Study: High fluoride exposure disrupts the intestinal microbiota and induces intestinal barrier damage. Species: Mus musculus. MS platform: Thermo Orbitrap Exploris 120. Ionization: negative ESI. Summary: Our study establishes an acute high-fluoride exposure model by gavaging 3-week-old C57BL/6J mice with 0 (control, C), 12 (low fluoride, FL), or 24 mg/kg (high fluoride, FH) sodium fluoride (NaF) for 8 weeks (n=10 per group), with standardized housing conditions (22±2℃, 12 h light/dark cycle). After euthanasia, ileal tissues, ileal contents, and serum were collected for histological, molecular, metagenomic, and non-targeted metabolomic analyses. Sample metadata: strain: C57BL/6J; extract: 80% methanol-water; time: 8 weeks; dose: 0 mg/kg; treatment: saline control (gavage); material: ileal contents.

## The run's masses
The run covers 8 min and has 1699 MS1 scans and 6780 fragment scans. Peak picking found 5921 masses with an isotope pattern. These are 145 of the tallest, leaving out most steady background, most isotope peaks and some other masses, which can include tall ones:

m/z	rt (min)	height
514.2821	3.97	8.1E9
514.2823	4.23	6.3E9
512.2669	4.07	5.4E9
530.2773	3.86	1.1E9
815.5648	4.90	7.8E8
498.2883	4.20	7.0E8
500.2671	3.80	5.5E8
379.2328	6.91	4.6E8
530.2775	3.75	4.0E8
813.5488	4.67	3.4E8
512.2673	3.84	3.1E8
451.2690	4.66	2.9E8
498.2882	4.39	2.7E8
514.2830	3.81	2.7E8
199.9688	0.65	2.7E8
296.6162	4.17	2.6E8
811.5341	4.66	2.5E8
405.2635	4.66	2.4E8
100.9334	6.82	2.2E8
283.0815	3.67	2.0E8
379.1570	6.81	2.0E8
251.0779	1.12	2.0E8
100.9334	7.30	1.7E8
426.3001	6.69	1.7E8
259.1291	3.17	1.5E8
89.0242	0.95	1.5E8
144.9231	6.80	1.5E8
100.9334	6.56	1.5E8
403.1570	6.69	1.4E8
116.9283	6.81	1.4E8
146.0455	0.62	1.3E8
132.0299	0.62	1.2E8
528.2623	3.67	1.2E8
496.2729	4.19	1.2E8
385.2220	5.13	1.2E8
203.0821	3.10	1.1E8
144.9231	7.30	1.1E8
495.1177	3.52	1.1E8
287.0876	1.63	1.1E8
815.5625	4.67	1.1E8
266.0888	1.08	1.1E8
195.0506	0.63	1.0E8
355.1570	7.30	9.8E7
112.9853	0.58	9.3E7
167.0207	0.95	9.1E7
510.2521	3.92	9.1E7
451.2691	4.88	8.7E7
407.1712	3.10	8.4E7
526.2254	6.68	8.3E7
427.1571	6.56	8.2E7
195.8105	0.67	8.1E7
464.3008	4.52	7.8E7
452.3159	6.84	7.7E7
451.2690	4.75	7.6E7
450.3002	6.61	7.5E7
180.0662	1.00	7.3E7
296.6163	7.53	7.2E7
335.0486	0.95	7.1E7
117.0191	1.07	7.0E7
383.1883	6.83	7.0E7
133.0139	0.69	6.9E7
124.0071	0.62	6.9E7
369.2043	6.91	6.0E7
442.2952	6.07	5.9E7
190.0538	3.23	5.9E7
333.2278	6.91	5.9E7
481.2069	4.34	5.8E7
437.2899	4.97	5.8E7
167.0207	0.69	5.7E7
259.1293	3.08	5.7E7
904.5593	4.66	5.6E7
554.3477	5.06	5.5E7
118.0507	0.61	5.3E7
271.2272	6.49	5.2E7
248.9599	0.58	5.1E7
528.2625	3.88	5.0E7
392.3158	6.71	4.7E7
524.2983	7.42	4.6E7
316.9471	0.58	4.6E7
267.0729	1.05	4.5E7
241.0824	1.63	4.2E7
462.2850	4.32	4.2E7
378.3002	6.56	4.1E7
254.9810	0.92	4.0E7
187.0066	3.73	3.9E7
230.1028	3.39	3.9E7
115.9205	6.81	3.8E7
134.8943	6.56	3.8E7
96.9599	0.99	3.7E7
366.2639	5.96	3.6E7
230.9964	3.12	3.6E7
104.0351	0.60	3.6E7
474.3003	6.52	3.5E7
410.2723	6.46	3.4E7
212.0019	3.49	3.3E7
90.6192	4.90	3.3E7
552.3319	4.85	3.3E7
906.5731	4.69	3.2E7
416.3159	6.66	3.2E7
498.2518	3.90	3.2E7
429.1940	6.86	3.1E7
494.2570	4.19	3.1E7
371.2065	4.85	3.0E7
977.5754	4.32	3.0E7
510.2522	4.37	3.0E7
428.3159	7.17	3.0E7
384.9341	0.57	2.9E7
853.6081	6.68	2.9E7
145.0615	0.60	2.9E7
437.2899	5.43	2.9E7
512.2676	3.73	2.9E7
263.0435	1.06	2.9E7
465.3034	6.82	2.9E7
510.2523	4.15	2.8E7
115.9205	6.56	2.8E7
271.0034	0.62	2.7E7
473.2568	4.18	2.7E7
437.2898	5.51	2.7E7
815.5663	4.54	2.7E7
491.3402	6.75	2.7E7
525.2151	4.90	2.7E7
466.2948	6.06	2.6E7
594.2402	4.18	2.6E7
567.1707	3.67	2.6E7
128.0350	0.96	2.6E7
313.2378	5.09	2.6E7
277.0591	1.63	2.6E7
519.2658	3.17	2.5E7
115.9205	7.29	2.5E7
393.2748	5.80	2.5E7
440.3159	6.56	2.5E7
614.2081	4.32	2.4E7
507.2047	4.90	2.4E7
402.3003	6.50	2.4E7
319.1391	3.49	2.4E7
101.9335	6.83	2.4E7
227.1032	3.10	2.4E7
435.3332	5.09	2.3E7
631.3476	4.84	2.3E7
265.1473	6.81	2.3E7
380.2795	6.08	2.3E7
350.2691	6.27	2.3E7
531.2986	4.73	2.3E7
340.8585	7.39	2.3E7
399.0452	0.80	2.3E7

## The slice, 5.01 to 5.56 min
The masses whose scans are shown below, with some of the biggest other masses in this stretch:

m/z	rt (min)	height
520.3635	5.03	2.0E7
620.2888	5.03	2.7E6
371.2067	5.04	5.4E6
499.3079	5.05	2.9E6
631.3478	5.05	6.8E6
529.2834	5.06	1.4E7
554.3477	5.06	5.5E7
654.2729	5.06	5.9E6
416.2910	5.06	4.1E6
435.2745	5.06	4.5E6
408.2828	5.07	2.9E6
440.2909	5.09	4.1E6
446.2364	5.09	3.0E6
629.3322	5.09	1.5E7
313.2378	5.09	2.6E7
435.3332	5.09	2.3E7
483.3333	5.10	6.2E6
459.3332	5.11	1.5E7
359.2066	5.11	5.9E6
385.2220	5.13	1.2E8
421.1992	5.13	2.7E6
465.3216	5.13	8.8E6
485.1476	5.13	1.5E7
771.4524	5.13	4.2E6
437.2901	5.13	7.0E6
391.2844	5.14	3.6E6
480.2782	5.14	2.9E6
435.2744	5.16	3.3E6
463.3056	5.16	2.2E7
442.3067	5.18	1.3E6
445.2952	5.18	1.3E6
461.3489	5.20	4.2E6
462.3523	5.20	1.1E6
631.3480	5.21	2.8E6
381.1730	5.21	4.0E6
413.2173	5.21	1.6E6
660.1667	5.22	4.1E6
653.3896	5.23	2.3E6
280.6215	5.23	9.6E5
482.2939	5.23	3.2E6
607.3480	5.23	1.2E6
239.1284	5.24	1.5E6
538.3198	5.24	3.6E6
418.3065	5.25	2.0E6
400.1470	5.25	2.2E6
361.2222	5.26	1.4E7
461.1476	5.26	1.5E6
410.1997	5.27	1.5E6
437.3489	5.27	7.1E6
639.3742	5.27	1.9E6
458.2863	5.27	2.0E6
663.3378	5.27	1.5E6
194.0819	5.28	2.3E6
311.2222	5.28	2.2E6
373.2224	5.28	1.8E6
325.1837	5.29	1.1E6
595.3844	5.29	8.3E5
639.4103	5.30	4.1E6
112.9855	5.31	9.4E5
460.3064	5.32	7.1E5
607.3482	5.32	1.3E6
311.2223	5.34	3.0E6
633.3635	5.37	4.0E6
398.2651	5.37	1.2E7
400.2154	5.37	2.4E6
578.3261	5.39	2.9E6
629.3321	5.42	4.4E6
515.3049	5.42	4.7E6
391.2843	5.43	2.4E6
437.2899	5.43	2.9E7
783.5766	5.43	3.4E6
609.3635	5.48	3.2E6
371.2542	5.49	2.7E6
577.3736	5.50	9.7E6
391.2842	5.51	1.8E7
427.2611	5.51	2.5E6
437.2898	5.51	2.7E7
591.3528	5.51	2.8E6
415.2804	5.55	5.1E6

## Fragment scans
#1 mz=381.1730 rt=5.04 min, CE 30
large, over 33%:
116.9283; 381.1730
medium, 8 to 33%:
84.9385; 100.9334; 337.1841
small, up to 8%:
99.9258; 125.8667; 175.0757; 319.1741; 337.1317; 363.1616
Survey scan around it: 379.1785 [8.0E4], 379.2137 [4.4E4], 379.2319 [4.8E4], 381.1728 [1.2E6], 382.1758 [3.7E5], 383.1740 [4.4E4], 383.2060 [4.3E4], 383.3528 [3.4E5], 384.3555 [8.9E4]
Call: Reads as chromium adduct ion (CrC18H33O5-).

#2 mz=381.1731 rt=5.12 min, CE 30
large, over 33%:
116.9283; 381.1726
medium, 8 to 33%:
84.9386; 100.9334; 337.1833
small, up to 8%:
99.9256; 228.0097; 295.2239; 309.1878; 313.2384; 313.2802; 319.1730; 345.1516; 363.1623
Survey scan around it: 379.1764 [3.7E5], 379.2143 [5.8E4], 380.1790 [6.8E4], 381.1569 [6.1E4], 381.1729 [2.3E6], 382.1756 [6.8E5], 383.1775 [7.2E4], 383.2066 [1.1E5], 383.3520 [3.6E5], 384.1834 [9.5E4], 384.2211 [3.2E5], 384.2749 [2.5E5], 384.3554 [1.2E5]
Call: Reads as chromium adduct ion (CrC18H33O5-).

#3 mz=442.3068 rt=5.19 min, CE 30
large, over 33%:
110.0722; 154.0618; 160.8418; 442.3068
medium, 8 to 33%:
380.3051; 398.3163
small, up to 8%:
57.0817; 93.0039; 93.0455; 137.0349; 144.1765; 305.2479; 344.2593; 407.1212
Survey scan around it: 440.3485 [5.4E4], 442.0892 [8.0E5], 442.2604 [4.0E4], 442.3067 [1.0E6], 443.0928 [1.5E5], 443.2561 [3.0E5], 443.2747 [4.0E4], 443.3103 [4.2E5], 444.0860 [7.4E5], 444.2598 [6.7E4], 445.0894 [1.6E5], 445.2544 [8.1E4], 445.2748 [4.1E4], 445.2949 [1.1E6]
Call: Neutral losses: CO2 to 398.3163.

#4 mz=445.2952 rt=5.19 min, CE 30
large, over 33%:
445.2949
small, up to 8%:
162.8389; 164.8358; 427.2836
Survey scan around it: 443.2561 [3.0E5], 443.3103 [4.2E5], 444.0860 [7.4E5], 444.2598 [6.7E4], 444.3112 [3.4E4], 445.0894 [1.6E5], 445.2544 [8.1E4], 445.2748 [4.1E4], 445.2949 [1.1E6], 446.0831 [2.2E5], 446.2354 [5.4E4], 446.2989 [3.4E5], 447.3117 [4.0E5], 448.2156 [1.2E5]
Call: Ion formula C27H41O5-; adduct and structure open. A better scan would help confirm this.

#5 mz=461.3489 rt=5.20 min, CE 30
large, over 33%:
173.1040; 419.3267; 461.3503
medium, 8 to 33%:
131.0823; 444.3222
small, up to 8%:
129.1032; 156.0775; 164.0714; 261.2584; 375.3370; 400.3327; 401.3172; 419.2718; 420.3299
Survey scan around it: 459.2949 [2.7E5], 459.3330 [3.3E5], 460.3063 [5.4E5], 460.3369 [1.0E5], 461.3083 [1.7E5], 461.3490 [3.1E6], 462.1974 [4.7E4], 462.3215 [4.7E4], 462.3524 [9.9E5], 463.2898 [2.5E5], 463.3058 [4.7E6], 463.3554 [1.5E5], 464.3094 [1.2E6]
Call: Ion C26H45N4O3-, likely [M-H]- of C26H46N4O3; structure open.
Peaks: 131.0823 C5H11N2O2-; 156.0775 C6H10N3O2-; 173.1040 C6H13N4O2-; 375.3370 C24H43N2O- loss of C2H2N2O2; 419.3267 C25H43N2O3- loss of CH2N2; 444.3222 C26H42N3O3- loss of NH3; 461.3503 C26H45N4O3- precursor

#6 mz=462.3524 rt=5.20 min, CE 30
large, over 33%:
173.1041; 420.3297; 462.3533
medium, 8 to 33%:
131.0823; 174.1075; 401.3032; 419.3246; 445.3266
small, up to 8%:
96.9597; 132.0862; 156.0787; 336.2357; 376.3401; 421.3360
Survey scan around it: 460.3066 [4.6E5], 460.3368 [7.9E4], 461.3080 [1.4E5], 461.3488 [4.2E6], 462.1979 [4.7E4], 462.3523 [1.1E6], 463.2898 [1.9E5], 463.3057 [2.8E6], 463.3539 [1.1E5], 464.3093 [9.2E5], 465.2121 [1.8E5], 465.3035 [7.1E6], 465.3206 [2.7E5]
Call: Ion formula C26H45N4O3-; adduct and structure open. What was isolated is the M+1 isotope of that ion.

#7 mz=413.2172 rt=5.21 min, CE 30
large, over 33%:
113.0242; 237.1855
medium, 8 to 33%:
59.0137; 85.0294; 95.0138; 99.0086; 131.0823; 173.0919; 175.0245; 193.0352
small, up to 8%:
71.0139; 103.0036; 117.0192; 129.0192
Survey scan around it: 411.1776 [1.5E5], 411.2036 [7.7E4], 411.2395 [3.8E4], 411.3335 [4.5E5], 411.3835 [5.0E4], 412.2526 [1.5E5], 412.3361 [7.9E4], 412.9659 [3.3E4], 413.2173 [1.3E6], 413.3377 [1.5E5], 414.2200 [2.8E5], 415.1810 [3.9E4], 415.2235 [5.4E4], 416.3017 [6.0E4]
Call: Ion C21H33O8-, likely [M-H]- of C21H34O8; structure open.
Peaks: 59.0137 C2H3O2-; 71.0139 C3H3O2-; 85.0294 C4H5O2-; 95.0138 C5H3O2-; 99.0086 C4H3O3-; 103.0036 C3H3O4-; 113.0242 C5H5O3-; 117.0192 C4H5O4-; 129.0192 C5H5O4-; 175.0245 C6H7O6-; 193.0352 C6H9O7-; 237.1855 C15H25O2-

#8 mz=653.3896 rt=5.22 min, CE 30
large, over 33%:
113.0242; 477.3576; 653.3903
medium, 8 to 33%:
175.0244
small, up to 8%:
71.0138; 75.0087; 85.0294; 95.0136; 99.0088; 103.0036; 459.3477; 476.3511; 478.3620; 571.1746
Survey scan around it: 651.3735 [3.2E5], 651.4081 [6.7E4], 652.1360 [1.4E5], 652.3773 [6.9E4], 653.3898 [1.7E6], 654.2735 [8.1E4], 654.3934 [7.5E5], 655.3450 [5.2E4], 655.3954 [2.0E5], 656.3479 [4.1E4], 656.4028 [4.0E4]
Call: Ion formula C35H57O11-; adduct and structure open.
Peaks: 75.0087 C2H3O3-; 85.0294 C4H5O2-; 99.0088 C4H3O3-; 113.0242 C5H5O3-; 175.0244 C6H7O6-; 477.3576 C29H49O5-; 653.3903 C35H57O11- precursor

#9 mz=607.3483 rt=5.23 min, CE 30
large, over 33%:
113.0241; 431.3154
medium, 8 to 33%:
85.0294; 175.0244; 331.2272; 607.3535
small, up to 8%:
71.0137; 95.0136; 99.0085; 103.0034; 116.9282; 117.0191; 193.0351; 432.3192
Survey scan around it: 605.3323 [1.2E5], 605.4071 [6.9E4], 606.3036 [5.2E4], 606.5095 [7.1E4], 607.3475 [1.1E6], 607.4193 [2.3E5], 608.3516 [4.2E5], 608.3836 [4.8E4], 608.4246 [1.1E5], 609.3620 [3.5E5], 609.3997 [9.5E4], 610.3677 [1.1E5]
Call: Best ion formula, uncertain: C33H51O10-.
Peaks: 85.0294 C4H5O2-; 99.0085 C4H3O3-; 103.0034 C3H3O4-; 113.0241 C5H5O3-; 175.0244 C6H7O6-; 331.2272 C21H31O3-; 431.3154 C27H43O4-; 607.3535 C33H51O10- precursor

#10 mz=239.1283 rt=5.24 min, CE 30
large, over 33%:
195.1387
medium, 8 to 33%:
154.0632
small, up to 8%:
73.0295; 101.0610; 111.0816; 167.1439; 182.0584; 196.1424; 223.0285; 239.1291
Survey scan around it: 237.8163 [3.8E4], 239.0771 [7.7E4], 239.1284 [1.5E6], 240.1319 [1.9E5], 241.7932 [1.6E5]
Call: Ion C13H19O4-, likely [M-H]- of C13H20O4; structure open.
Candidates for C13H20O4 [M-H]-, with the chance of each: 0.07 CC(C)CC(=O)C1=C(O)C(CC(C)C)OC1=O; 0.07 CC(C)(C)C(=O)C1(O)OC(=O)C=C1C(C)(C)C (in silico); 0.86 other
Peaks: 101.0610 C5H9O2-; 154.0632 C8H10O3-•; 167.1439 C11H19O- loss of C2O3; 195.1387 C12H19O2- loss of CO2; 239.1291 C13H19O4- precursor

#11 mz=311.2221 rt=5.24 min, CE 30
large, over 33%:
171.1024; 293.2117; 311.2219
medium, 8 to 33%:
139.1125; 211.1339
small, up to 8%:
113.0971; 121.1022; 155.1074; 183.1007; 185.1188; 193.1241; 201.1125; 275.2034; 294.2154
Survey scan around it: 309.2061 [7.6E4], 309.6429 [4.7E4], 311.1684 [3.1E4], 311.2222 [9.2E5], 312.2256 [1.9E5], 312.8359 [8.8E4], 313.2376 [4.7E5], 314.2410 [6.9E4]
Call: Ion formula C18H31O4-; adduct and structure open.
Peaks: 113.0971 C7H13O-; 121.1022 C9H13-; 139.1125 C9H15O-; 155.1074 C9H15O2-; 171.1024 C9H15O3-; 185.1188 C10H17O3-; 201.1125 C10H17O4-; 211.1339 C12H19O3-; 293.2117 C18H29O3- loss of H2O; 311.2219 C18H31O4- precursor

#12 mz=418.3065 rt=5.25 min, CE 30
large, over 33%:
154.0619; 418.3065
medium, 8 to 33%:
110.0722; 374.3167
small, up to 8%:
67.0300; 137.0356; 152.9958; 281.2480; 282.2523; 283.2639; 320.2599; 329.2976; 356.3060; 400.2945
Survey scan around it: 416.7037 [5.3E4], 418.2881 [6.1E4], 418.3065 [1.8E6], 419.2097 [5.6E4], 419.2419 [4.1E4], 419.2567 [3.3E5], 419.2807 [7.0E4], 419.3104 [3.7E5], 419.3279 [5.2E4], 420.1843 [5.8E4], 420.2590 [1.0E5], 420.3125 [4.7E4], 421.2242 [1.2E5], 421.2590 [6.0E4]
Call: Tentatively the lipid FA 18:1 amide of histidine (C24H41N3O3, [M-H]-).
Peaks: 110.0722 C5H8N3-; 154.0619 C6H8N3O2-; 281.2480 C18H33O2-; 283.2639 C18H35O2-; 356.3060 C23H38N3- loss of CH2O3; 374.3167 C23H40N3O- loss of CO2; 418.3065 C24H40N3O3- precursor

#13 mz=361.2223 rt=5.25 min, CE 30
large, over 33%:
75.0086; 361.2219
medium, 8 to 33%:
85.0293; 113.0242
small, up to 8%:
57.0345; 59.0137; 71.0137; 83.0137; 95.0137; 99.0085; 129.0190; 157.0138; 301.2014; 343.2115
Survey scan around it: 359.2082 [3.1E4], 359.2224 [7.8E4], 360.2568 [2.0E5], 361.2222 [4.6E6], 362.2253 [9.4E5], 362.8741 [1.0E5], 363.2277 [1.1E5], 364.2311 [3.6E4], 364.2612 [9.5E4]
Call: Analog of Androsterone glucuronide (CC12CCC3C(CCC4CC(OC5OC(C(=O)O)C(O)C(O)C5O)CCC43C)C1CCC2=O); mass difference -104.0262, -C7H4O. Likely C18H34O7, observed as [M-H]-.
Peaks: 57.0345 C3H5O-; 59.0137 C2H3O2-; 71.0137 C3H3O2-; 75.0086 C2H3O3-; 83.0137 C4H3O2-; 85.0293 C4H5O2-; 95.0137 C5H3O2-; 99.0085 C4H3O3-; 113.0242 C5H5O3-; 129.0190 C5H5O4-; 157.0138 C6H5O5-; 301.2014 C16H29O5- loss of C2H4O2; 343.2115 C18H31O6- loss of H2O; 361.2219 C18H33O7- precursor

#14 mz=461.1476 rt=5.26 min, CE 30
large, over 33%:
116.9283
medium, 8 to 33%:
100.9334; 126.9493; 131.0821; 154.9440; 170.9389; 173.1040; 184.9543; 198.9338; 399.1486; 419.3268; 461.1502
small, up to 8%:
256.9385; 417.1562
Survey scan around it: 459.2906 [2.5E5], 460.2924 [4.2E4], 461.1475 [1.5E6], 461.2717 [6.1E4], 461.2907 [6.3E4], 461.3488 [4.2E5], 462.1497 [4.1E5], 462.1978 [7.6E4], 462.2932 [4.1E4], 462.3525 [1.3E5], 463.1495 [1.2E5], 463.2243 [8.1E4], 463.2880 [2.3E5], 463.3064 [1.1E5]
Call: Unassigned.

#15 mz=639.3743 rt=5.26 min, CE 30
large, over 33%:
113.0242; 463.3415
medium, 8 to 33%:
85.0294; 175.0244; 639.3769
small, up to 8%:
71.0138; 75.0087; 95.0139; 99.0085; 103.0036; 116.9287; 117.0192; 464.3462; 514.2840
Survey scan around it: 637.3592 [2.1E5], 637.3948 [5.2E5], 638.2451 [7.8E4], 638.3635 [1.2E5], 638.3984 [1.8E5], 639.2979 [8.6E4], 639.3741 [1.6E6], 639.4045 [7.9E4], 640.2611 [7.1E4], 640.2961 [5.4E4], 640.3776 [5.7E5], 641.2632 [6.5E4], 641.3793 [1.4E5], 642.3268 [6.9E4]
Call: Best ion formula, uncertain: C34H55O11-.
Peaks: 85.0294 C4H5O2-; 103.0036 C3H3O4-; 113.0242 C5H5O3-; 175.0244 C6H7O6-; 463.3415 C28H47O5-; 639.3769 C34H55O11- precursor

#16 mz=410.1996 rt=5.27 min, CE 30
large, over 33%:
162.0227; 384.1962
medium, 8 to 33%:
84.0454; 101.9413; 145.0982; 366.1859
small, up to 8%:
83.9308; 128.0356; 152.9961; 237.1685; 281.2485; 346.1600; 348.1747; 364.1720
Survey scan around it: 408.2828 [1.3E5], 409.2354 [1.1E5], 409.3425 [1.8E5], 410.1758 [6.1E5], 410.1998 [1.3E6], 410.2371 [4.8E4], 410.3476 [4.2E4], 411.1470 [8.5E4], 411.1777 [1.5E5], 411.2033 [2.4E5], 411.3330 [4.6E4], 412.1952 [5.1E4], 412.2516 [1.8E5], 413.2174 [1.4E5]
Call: Ion C21H32NO5S-, likely [M-H]- of C21H33NO5S; structure open.
Peaks: 84.0454 C4H6NO-; 162.0227 C5H8NO3S-; 237.1685 C15H25S-; 366.1859 C20H30O4S-•; 384.1962 C20H32O5S-•

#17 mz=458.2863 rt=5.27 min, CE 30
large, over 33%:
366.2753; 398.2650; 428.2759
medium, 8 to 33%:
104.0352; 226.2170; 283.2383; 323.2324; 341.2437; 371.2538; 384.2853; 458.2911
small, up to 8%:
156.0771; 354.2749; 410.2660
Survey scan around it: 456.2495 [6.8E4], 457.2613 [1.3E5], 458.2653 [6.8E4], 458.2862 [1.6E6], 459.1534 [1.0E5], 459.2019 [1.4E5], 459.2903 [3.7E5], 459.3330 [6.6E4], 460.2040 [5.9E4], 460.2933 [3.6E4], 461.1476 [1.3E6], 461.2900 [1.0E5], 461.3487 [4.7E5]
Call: Ion formula C22H40N3O7-; adduct and structure open.
Peaks: 104.0352 C3H6NO3-; 156.0771 C6H10N3O2-; 226.2170 C14H28NO-; 283.2383 C16H31N2O2-; 323.2324 C18H31N2O3-; 341.2437 C18H33N2O4-; 354.2749 C19H36N3O3-; 366.2753 C20H36N3O3- loss of C2H4O4; 371.2538 C19H35N2O5- loss of C3H5NO2; 384.2853 C20H38N3O4- loss of C2H2O3; 398.2650 C20H36N3O5- loss of C2H4O2; 410.2660 C21H36N3O5- loss of CH4O2; 428.2759 C21H38N3O6- loss of CH2O; 458.2911 C22H40N3O7- precursor

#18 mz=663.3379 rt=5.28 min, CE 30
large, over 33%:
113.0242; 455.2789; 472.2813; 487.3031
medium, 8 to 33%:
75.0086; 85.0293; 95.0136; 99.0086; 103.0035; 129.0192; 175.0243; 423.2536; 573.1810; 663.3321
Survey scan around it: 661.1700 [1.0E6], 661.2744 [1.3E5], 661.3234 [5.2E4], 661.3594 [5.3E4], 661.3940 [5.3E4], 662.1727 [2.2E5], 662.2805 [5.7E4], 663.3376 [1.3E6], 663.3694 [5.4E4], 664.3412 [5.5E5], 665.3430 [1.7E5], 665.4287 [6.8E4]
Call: Ion formula C35H51O12-; adduct and structure open.
Peaks: 75.0086 C2H3O3-; 85.0293 C4H5O2-; 95.0136 C5H3O2-; 99.0086 C4H3O3-; 103.0035 C3H3O4-; 113.0242 C5H5O3-; 129.0192 C5H5O4-; 175.0243 C6H7O6-; 423.2536 C27H35O4-; 455.2789 C28H39O5-; 472.2813 C28H40O6-•; 663.3321 C35H51O12- precursor

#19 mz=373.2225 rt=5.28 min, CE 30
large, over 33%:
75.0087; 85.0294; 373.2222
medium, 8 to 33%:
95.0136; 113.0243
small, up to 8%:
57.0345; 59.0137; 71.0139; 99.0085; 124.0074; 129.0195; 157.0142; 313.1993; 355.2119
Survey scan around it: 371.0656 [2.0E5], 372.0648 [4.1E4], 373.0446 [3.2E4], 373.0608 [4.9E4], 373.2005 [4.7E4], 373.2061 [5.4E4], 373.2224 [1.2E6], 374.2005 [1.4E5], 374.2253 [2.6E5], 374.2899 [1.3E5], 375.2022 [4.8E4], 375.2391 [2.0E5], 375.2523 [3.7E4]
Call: Ion formula C19H33O7-; adduct and structure open.
Peaks: 57.0345 C3H5O-; 59.0137 C2H3O2-; 71.0139 C3H3O2-; 75.0087 C2H3O3-; 85.0294 C4H5O2-; 95.0136 C5H3O2-; 99.0085 C4H3O3-; 113.0243 C5H5O3-; 129.0195 C5H5O4-; 157.0142 C6H5O5-; 355.2119 C19H31O6- loss of H2O; 373.2222 C19H33O7- precursor

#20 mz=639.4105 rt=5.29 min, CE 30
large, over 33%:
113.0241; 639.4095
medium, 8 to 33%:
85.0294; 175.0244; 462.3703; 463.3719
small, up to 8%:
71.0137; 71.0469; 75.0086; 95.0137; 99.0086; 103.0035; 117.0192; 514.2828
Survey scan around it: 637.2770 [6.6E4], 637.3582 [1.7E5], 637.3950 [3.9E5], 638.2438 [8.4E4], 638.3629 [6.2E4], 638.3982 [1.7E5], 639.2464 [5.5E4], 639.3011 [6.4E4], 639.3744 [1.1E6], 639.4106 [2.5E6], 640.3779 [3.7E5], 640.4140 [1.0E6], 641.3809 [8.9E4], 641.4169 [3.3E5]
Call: Ion C35H59O10-, likely [M-H]- of C35H60O10; structure open.
Peaks: 71.0137 C3H3O2-; 75.0086 C2H3O3-; 85.0294 C4H5O2-; 95.0137 C5H3O2-; 99.0086 C4H3O3-; 103.0035 C3H3O4-; 113.0241 C5H5O3-; 117.0192 C4H5O4-; 175.0244 C6H7O6-; 462.3703 C29H50O4-•; 639.4095 C35H59O10- precursor

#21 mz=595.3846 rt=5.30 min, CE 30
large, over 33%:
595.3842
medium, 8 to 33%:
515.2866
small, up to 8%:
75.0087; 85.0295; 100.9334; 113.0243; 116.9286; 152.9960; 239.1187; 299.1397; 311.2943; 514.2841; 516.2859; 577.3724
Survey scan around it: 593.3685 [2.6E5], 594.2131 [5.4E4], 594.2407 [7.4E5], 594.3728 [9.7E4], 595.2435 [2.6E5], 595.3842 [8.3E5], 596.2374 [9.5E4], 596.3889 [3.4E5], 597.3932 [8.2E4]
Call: Unassigned.

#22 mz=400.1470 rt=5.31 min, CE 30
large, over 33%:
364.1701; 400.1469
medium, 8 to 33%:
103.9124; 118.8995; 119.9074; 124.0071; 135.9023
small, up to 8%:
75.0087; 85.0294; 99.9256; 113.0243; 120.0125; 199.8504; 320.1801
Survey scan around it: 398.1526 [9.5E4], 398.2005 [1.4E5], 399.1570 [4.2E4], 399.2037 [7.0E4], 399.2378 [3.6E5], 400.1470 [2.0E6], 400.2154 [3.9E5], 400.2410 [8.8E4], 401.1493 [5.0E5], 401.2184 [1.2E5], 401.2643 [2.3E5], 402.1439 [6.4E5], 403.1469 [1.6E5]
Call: Neutral losses: HCl to 364.1701.

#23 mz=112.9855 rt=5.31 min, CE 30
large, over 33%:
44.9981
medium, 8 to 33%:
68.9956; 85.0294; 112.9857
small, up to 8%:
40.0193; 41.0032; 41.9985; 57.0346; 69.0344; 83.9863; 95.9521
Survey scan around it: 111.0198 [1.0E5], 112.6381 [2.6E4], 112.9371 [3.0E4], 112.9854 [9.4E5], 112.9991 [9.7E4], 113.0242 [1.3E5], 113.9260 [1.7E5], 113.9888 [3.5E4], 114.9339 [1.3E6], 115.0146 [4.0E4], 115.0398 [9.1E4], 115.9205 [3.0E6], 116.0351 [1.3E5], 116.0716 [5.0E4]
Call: Ion formula C2F3O2-; adduct and structure open. Some main peaks are unassigned, so the spectrum may be mixed.

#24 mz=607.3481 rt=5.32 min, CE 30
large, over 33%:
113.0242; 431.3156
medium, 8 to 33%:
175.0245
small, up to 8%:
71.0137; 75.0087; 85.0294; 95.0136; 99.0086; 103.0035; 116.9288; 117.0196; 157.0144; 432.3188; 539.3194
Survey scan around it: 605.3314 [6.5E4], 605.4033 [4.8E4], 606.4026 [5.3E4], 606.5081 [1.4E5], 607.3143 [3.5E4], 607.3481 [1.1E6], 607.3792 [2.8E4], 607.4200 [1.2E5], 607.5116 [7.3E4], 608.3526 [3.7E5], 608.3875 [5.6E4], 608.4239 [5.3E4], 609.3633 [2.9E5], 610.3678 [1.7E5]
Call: Best ion formula, uncertain: C33H51O10-.
Peaks: 85.0294 C4H5O2-; 103.0035 C3H3O4-; 113.0242 C5H5O3-; 175.0245 C6H7O6-; 431.3156 C27H43O4-

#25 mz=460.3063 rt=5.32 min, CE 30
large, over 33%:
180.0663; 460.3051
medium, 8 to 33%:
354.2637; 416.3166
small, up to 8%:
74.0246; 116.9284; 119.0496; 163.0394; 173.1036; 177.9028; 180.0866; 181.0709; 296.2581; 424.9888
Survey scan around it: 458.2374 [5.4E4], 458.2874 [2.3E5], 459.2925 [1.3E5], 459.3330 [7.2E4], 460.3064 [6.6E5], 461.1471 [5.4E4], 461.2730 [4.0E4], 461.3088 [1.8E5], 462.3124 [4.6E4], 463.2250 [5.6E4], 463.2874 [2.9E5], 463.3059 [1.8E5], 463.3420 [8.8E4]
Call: Ion C27H42NO5-, likely [M-H]- of C27H43NO5; structure open. Likely class: Carboxylic acids and derivatives.
Peaks: 74.0246 C2H4NO2-; 163.0394 C9H7O3-; 180.0663 C9H10NO3-; 180.0866 C6H14NO5-; 296.2581 C18H34NO2-; 354.2637 C20H36NO4-; 416.3166 C26H42NO3- loss of CO2; 460.3051 C27H42NO5- precursor

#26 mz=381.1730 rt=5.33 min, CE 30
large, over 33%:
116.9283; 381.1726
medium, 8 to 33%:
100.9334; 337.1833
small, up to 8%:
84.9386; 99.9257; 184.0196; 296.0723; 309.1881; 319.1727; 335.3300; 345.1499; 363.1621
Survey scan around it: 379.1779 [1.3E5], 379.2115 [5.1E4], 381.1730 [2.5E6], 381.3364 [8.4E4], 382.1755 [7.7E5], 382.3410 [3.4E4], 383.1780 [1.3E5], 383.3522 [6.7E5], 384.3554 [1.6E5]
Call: Reads as chromium adduct ion (CrC18H33O5-).

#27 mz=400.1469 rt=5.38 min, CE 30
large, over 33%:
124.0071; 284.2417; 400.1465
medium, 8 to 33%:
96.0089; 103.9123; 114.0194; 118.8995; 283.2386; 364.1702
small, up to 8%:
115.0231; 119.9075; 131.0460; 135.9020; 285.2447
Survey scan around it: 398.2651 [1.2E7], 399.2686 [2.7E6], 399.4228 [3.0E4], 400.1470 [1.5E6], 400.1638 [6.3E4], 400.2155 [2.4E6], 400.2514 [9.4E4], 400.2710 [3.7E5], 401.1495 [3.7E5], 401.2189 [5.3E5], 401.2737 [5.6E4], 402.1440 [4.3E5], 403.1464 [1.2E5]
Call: No confident match or formula. The spectrum may be mixed.

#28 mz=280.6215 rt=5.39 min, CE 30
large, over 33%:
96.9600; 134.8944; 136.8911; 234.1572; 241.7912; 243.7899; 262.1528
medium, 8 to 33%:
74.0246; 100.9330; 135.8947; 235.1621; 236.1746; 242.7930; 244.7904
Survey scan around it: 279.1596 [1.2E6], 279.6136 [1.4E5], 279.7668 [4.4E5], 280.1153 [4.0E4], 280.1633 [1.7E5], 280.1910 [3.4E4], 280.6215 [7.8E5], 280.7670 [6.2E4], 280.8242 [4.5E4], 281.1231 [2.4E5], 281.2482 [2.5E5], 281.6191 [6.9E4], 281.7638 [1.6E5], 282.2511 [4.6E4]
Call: Likely inorganic or metal-containing ion. The spectrum may be mixed.

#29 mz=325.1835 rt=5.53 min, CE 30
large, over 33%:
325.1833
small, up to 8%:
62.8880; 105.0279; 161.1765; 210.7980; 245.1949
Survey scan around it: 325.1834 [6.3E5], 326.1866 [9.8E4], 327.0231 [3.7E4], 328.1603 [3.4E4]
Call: Best ion formula, uncertain: C18H29O3S-. A better scan would help confirm this.

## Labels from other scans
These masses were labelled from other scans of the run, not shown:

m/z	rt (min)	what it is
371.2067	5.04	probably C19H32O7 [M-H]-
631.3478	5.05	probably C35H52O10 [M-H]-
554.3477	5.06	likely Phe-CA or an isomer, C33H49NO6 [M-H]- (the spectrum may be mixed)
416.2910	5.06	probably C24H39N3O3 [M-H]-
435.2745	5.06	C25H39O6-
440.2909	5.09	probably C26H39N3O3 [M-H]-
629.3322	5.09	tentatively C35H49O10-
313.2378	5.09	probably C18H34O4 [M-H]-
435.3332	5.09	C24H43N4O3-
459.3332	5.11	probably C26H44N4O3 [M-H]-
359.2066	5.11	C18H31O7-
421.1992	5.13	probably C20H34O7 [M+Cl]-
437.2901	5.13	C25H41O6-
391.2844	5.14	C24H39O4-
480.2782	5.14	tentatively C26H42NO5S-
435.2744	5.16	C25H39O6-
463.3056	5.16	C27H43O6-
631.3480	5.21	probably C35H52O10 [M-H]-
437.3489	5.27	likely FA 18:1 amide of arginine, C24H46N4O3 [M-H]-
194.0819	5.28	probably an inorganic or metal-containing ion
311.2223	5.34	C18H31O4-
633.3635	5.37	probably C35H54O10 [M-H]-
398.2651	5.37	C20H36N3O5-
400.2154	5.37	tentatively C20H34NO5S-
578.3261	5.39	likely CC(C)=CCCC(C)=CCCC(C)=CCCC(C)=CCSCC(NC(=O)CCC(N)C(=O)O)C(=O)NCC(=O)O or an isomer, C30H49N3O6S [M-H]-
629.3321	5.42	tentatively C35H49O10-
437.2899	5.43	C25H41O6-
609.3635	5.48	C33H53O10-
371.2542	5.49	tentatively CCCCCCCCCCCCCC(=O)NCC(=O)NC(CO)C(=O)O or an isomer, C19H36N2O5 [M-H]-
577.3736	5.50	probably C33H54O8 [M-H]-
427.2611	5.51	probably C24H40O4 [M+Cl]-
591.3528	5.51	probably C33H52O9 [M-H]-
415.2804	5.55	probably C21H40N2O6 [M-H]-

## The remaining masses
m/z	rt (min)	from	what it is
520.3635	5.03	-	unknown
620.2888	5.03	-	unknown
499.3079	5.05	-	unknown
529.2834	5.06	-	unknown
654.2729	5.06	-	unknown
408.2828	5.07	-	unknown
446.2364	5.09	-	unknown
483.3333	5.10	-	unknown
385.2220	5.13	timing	probably [M-H]- of the molecule that gives 421.1992 (C20H34O7)
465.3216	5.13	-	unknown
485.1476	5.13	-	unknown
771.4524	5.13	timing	probably [2M-H]- of the molecule that gives 421.1992 (C20H34O7)
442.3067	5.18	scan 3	unknown
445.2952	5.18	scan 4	probably C27H41O5-
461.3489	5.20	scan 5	probably C26H46N4O3 [M-H]-
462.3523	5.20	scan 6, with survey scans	probably an isotope peak of 461.3489
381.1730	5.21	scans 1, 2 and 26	probably a chromium adduct ion
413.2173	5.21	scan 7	probably C21H34O8 [M-H]-
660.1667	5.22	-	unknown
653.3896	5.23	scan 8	C35H57O11-
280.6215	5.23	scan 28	probably an inorganic or metal-containing ion
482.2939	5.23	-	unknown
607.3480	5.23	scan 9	tentatively C33H51O10-
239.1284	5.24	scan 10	probably C13H20O4 [M-H]-
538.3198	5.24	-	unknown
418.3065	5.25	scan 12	tentatively FA 18:1 amide of histidine, C24H41N3O3 [M-H]-
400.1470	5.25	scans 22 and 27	unknown
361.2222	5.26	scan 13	probably C18H34O7 [M-H]-
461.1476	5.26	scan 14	unknown
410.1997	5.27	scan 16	probably C21H33NO5S [M-H]-
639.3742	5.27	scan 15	tentatively C34H55O11-
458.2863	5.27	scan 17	C22H40N3O7-
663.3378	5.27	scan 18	C35H51O12-
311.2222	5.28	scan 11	C18H31O4-
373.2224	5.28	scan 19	C19H33O7-
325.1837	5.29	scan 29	tentatively C18H29O3S-
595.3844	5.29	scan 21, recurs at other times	unknown (perhaps background, or a peak's tail)
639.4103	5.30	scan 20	probably C35H60O10 [M-H]-
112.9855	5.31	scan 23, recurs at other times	probably C2F3O2- (the spectrum may be mixed) (perhaps background, or a peak's tail)
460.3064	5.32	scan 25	probably C27H43NO5 [M-H]-
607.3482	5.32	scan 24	tentatively C33H51O10-
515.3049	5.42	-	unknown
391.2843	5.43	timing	probably [M-H]- of the molecule that gives 437.2899 (C24H40O4)
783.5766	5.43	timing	probably [2M-H]- of the molecule that gives 437.2899 (C24H40O4)
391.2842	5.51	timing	probably [M-H]- of the molecule that gives 427.2611 (C24H40O4)
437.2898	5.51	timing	probably [M+HCOO]- of the molecule that gives 427.2611 (C24H40O4)

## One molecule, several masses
- At 5.13 min, 3 masses probably come from one molecule, C20H34O7: 421.1992 [M+Cl]-, 385.2220 [M-H]- and 771.4524 [2M-H]-.
- At 5.43 min, 3 masses probably come from one molecule, C24H40O4: 437.2899 [M+HCOO]-, 391.2843 [M-H]- and 783.5766 [2M-H]-.
- At 5.51 min, 3 masses probably come from one molecule, C24H40O4: 427.2611 [M+Cl]-, 391.2842 [M-H]- and 437.2898 [M+HCOO]-.